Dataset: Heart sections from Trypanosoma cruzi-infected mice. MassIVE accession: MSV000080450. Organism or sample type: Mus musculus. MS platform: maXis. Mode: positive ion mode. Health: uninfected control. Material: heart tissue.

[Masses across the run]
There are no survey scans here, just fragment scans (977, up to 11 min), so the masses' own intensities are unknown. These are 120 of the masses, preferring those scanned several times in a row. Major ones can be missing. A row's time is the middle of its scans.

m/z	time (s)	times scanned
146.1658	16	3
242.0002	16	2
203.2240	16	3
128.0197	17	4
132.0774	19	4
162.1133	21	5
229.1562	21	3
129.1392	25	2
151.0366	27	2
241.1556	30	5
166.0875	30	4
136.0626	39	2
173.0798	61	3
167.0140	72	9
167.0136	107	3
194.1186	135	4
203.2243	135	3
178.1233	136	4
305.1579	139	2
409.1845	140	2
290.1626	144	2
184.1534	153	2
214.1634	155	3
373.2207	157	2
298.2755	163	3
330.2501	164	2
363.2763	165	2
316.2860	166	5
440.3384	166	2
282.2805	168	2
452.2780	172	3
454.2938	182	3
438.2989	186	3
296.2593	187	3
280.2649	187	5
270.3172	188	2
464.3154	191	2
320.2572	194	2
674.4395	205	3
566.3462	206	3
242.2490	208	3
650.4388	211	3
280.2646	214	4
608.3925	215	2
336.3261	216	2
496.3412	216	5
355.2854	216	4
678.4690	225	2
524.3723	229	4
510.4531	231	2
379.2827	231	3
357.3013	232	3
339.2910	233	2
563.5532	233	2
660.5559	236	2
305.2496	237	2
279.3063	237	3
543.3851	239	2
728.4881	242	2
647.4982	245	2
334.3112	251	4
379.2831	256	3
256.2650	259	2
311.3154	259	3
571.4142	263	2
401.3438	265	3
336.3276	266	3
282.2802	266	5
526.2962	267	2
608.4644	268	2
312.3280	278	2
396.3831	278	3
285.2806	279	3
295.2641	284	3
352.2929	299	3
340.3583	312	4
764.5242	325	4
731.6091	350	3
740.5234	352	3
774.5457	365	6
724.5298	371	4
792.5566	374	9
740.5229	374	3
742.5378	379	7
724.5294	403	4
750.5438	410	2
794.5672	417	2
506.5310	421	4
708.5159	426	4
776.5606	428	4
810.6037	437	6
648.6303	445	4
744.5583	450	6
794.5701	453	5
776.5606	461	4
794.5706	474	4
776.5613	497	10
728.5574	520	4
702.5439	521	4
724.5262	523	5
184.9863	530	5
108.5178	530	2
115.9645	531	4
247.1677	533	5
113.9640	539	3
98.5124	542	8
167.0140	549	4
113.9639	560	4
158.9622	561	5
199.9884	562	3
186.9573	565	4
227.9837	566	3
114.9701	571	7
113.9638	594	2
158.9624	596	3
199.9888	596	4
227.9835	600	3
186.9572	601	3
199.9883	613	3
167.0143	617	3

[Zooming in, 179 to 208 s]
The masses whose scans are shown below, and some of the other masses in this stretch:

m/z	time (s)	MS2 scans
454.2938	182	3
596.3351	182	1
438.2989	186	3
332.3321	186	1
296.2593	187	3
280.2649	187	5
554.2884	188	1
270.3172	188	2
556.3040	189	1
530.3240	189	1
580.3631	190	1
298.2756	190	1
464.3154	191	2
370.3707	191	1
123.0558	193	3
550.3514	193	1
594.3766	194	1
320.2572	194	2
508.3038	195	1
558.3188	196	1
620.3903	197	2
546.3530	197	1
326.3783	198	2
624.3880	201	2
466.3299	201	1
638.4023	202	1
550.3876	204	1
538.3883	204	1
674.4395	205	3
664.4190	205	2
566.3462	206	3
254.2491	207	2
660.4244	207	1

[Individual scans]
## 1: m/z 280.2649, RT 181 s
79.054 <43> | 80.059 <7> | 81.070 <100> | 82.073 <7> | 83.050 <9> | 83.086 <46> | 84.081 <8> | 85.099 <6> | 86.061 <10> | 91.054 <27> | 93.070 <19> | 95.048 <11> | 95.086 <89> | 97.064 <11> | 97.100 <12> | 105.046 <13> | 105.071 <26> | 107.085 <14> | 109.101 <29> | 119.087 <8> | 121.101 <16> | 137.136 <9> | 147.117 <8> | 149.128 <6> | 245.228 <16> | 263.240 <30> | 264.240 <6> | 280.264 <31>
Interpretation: Composition C18H34NO+; not identified further. Confidence 0.99.
Annotated peaks: 79.054: C6H7+ | 81.070: C6H9+ | 83.050: C5H7O+ | 83.086: C6H11+ | 84.081: C5H10N+ | 86.061: C4H8NO+ | 91.054: C7H7+ | 93.070: C7H9+ | 95.048: C6H7O+ | 95.086: C7H11+ | 105.071: C8H9+ | 107.085: C8H11+ | 109.101: C8H13+ | 121.101: C9H13+ | 147.117: C11H15+ | 245.228: C18H29+ loss of H2O + NH3 | 280.264: precursor

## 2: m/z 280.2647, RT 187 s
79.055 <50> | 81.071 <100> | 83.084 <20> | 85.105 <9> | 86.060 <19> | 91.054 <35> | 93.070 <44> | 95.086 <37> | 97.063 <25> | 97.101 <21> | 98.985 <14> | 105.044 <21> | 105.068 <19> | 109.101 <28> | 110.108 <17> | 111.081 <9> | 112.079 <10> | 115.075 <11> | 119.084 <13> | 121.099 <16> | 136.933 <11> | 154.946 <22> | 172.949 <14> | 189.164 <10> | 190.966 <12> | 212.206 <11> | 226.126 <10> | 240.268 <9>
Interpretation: Tentatively the lipid FA 18:2 amide (C18H33NO, [M+H]+). Confidence 0.56.
Annotated peaks: 81.071: C6H9+ | 86.060: C4H8NO+ | 91.054: C7H7+ | 93.070: C7H9+ | 95.086: C7H11+ | 97.101: C7H13+ | 109.101: C8H13+ | 111.081: C7H11O+

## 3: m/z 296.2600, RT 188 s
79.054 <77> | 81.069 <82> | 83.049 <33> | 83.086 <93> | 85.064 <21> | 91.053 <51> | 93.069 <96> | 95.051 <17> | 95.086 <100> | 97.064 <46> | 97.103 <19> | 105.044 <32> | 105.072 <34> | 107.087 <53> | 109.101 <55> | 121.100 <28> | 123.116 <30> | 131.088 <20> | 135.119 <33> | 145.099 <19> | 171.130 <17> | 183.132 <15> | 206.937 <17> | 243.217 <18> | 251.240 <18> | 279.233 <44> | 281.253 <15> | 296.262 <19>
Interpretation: Composition C18H34NO2+; not identified further.

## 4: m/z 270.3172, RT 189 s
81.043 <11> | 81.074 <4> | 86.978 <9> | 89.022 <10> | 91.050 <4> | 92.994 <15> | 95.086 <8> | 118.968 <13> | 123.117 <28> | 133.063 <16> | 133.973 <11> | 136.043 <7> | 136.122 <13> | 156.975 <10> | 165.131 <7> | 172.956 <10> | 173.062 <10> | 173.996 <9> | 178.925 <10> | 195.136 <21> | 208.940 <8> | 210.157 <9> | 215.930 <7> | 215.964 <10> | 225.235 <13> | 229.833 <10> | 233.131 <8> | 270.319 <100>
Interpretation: No confident match or formula.

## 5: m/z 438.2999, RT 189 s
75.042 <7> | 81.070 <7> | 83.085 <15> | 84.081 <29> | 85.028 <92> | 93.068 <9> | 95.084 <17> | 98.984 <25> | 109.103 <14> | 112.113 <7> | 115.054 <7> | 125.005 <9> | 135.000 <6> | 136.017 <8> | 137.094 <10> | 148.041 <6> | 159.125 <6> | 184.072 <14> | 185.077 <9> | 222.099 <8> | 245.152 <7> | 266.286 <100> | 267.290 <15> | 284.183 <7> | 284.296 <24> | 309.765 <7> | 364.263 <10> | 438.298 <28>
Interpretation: Probably LPE O-16:1, C21H44NO6P, as [M+H]+. Confidence 0.76.
Annotated peaks: 81.070: C6H9+ | 83.085: C6H11+ | 84.081: C5H10N+ | 85.028: C4H5O2+ | 98.984: H4O4P+ | 112.113: C7H14N+ | 115.054: C9H7+ | 136.017: C3H7NO3P+ | 266.286: C18H36N+ | 284.296: C18H38NO+ | 364.263: C18H39NO4P+ loss of C3H6O2 | 438.298: precursor

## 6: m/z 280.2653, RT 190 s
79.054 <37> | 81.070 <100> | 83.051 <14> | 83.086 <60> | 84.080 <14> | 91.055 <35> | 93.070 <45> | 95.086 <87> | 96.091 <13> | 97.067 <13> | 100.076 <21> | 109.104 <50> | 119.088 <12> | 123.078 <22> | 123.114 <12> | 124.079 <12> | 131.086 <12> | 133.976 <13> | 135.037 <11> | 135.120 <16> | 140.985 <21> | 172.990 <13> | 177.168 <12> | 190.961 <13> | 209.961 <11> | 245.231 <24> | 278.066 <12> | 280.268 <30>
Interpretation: Composition C18H34NO+; not identified further. Confidence 0.99.
Annotated peaks: 79.054: C6H7+ | 81.070: C6H9+ | 83.086: C6H11+ | 84.080: C5H10N+ | 91.055: C7H7+ | 93.070: C7H9+ | 95.086: C7H11+ | 100.076: C5H10NO+ | 131.086: C10H11+

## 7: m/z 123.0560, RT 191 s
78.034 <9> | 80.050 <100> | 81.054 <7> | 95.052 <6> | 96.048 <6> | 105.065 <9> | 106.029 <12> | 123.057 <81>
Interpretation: Likely Nicotinamide, NC(=O)c1cccnc1 (C6H6N2O, [M+H]+). Confidence 0.80. Class: Pyridines and derivatives. A better scan would help confirm this.
Possible structures for C6H6N2O [M+H]+ (probability): 80% Nicotinamide, NC(=O)c1cccnc1 | 20% none of these
Annotated peaks: 78.034: C5H4N+ loss of CH3NO | 80.050: C5H6N+ loss of HNCO | 106.029: C6H4NO+ loss of NH3 | 123.057: precursor

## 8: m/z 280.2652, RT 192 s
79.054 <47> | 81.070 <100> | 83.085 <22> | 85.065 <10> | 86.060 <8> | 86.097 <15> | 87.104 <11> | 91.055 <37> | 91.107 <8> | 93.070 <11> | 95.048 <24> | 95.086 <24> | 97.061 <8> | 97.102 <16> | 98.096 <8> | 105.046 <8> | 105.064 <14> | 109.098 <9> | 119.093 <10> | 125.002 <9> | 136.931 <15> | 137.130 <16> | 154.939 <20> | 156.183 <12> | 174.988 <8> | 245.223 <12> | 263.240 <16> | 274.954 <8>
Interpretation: Best ion formula, uncertain: C18H34NO+. Confidence 0.84.
Annotated peaks: 79.054: C6H7+ | 81.070: C6H9+ | 83.085: C6H11+ | 85.065: C5H9O+ | 86.060: C4H8NO+ | 86.097: C5H12N+ | 91.055: C7H7+ | 93.070: C7H9+ | 95.086: C7H11+ | 97.102: C7H13+ | 98.096: C6H12N+

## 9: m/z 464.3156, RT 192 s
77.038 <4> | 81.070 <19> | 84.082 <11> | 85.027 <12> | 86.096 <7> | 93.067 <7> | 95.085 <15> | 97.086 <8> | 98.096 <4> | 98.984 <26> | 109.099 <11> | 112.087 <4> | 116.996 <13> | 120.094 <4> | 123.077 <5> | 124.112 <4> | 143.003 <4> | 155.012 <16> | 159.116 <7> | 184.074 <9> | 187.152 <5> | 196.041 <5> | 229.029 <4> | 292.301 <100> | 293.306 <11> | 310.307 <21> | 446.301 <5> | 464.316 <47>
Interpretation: Tentatively the lipid LPE O-18:2 (C23H46NO6P, [M+H]+). Confidence 0.68.
Annotated peaks: 77.038: C6H5+ | 81.070: C6H9+ | 86.096: C5H12N+ | 95.085: C7H11+ | 98.096: C6H12N+ | 98.984: H4O4P+ | 124.112: C8H14N+ | 159.116: C12H15+ | 292.301: C20H38N+ | 464.316: precursor

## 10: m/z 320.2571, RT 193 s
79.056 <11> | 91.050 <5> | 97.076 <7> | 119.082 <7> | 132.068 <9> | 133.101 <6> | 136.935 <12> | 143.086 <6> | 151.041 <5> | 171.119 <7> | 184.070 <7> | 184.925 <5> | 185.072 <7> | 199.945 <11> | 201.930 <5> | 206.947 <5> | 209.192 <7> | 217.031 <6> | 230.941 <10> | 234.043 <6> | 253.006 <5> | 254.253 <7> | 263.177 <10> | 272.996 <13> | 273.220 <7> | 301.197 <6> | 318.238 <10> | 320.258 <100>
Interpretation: Low-mass fragments fit 133.101 C10H13+, 97.076 C5H9N2+.

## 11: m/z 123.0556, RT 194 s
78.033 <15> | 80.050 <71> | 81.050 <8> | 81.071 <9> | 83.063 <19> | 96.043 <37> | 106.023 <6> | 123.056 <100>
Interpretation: Likely Nicotinamide, NC(=O)c1cccnc1 (C6H6N2O, [M+H]+). Confidence 0.77. Class: Pyridines and derivatives. A better scan would help confirm this.
Possible structures for C6H6N2O [M+H]+ (probability): 77% Nicotinamide, NC(=O)c1cccnc1 | 5% Isonicotinamide, NC(=O)c1ccncc1 | 18% none of these
Annotated peaks: 78.033: C5H4N+ loss of CH3NO | 80.050: C5H6N+ loss of HNCO | 123.056: precursor

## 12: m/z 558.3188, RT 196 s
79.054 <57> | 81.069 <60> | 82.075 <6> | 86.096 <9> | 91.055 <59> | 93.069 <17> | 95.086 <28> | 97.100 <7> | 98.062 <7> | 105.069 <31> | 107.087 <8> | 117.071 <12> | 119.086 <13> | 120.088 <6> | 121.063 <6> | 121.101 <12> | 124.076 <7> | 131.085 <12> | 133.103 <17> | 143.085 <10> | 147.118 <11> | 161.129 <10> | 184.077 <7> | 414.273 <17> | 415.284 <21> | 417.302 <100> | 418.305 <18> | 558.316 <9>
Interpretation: Composition C28H49NO8P+; not identified further. Confidence 0.99. Class: Glycerophospholipids.
Annotated peaks: 79.054: C6H7+ | 86.096: C5H12N+ | 91.055: C7H7+ | 95.086: C7H11+ | 105.069: C8H9+ | 119.086: C9H11+ | 121.101: C9H13+ | 124.076: C7H10NO+ | 131.085: C10H11+ | 143.085: C11H11+ | 147.118: C11H15+ | 417.302: C26H41O4+ | 558.316: precursor

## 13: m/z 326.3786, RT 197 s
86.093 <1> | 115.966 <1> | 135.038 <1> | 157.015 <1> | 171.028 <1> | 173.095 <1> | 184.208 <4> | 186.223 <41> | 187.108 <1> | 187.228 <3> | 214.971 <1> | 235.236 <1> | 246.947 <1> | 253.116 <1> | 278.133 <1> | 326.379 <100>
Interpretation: Tentatively Didecyl-dimethylammonium, CCCCCCCCCC[N+](C)(C)CCCCCCCCCC or a related isomer (C22H48N, [M]+). Confidence 0.52. Class: Organonitrogen compounds. A better scan would help confirm this.
Annotated peaks: 186.223: C12H28N+ | 326.379: precursor

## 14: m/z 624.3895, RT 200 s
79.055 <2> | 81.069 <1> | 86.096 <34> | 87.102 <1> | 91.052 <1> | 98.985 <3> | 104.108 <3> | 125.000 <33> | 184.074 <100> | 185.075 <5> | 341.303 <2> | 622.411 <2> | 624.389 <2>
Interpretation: Tentatively the lipid PC 22:1;O2 (C30H58NO10P, [M+H]+). Confidence 0.94.
Annotated peaks: 86.096: C5H12N+ | 624.389: precursor

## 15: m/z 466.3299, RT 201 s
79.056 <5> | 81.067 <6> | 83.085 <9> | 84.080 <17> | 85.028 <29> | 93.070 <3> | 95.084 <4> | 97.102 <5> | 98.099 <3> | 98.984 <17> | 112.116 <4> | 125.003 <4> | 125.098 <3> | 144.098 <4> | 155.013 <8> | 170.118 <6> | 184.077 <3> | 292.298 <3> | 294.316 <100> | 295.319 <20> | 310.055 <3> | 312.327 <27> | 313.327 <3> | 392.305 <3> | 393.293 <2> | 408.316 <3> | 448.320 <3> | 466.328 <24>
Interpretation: Likely formula C23H48NO6P ([M+H]+, ion C23H49NO6P+). Confidence 0.92. Class: Glycerophospholipids.
Annotated peaks: 83.085: C6H11+ | 84.080: C5H10N+ | 85.028: C4H5O2+ | 97.102: C7H13+ | 98.984: H4O4P+ | 170.118: C9H16NO2+ | 294.316: C20H40N+ | 312.327: C20H42NO+ | 466.328: precursor

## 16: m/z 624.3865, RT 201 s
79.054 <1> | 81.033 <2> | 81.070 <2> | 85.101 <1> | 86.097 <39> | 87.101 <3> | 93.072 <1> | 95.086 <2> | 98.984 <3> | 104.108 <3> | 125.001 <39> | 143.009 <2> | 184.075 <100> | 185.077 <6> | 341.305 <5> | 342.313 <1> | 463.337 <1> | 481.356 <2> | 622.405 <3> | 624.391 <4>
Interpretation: Tentatively the lipid PC 22:1;O2 (C30H58NO10P, [M+H]+). Confidence 0.93.
Annotated peaks: 86.097: C5H12N+ | 341.305: C21H41O3+ | 624.391: precursor

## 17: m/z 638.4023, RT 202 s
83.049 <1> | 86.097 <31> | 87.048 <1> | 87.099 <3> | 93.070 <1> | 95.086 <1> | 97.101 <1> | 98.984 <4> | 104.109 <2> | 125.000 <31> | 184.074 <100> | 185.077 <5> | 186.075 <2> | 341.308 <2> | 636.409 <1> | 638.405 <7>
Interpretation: Tentatively the lipid PC 23:1;O2 (C31H60NO10P, [M+H]+). Confidence 0.63.
Annotated peaks: 86.097: C5H12N+ | 638.405: precursor

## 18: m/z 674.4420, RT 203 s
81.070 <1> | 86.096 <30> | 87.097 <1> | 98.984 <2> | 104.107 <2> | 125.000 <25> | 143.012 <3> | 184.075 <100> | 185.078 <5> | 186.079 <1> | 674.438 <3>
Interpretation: Best ion formula, uncertain: C35H65NO9P+. Confidence 0.90. Class: Glycerophospholipids.
Annotated peaks: 86.096: C5H12N+ | 674.438: precursor

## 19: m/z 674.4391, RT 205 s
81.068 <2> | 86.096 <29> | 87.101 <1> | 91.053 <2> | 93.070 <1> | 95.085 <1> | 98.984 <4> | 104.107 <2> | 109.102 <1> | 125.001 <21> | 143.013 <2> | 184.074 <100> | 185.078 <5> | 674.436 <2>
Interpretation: Best ion formula, uncertain: C35H65NO9P+. Confidence 0.90. Class: Glycerophospholipids.
Annotated peaks: 86.096: C5H12N+ | 674.436: precursor

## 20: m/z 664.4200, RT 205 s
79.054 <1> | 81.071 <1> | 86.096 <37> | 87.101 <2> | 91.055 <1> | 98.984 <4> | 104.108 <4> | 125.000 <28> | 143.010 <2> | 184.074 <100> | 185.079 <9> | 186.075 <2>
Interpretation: Best ion formula, uncertain: C33H63NO10P+.
Annotated peaks: 86.096: C5H12N+ | 98.984: H4O4P+

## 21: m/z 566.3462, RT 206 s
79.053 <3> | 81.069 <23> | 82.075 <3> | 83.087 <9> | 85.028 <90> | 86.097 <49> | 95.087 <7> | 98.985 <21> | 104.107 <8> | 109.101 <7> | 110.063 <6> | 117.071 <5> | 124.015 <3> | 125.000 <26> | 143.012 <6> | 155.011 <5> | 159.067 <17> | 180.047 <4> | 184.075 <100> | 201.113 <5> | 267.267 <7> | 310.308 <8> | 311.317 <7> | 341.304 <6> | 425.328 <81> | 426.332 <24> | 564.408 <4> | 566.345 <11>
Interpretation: Composition C27H53NO9P+; not identified further. Confidence 0.95. Class: Glycerophospholipids.
Annotated peaks: 81.069: C6H9+ | 83.087: C6H11+ | 85.028: C4H5O2+ | 86.097: C5H12N+ | 98.985: H4O4P+ | 104.107: C5H14NO+ | 109.101: C8H13+ | 117.071: C9H9+ | 155.011: C3H8O5P+ | 201.113: C10H17O4+ | 341.304: C21H41O3+ | 425.328: C25H45O5+ | 566.345: precursor

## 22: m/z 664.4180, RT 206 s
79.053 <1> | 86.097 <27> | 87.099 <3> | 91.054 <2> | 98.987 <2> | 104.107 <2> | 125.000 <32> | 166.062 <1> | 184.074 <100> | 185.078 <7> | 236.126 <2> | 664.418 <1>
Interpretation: Best ion formula, uncertain: C33H63NO10P+.
Annotated peaks: 86.097: C5H12N+ | 664.418: precursor

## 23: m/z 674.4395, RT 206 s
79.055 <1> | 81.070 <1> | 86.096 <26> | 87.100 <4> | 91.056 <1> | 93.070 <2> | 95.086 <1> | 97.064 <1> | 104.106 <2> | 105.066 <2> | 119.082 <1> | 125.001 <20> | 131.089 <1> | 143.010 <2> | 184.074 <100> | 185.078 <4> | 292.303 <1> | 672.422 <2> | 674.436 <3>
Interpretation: Best ion formula, uncertain: C35H65NO9P+. Confidence 0.90. Class: Glycerophospholipids.
Annotated peaks: 86.096: C5H12N+ | 674.436: precursor

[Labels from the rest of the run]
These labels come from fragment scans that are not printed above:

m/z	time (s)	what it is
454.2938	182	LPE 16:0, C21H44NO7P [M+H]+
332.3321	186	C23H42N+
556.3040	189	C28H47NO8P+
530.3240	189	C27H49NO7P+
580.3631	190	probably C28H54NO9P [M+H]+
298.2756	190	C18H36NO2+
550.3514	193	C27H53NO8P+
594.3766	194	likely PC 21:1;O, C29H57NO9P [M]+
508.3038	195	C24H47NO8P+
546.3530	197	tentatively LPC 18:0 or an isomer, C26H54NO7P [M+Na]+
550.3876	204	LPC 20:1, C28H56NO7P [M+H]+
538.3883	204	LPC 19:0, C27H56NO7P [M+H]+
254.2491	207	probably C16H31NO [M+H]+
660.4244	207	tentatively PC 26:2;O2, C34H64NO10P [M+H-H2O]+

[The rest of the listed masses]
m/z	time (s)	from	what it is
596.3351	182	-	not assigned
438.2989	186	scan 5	likely LPE O-16:1, C21H44NO6P [M+H]+
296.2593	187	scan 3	probably C18H34NO2+
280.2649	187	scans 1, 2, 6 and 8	tentatively FA 18:2 amide, C18H33NO [M+H]+
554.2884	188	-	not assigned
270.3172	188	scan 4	not assigned
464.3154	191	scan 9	tentatively LPE O-18:2, C23H46NO6P [M+H]+
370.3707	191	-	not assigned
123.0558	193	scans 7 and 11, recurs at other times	likely Nicotinamide, C6H6N2O [M+H]+ (perhaps background, or a peak's tail)
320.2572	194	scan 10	not assigned
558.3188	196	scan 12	C28H49NO8P+
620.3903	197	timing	probably [M+H-H2O]+ of the molecule that gives 638.4023 (tentatively PC 23:1;O2)
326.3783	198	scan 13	tentatively Didecyl-dimethylammonium or an isomer, C22H48N [M]+, usually a lab contaminant
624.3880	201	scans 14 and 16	tentatively PC 22:1;O2, C30H58NO10P [M+H]+
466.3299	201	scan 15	probably C23H48NO6P [M+H]+
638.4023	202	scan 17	tentatively PC 23:1;O2, C31H60NO10P [M+H]+
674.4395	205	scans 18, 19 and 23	tentatively C35H65NO9P+
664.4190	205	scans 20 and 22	tentatively C33H63NO10P+
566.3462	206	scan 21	C27H53NO9P+

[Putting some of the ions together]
- At 202 s, 2 masses probably come from one molecule, tentatively PC 23:1;O2 (C31H60NO10P): 638.4023 [M+H]+ and 620.3903 [M+H-H2O]+.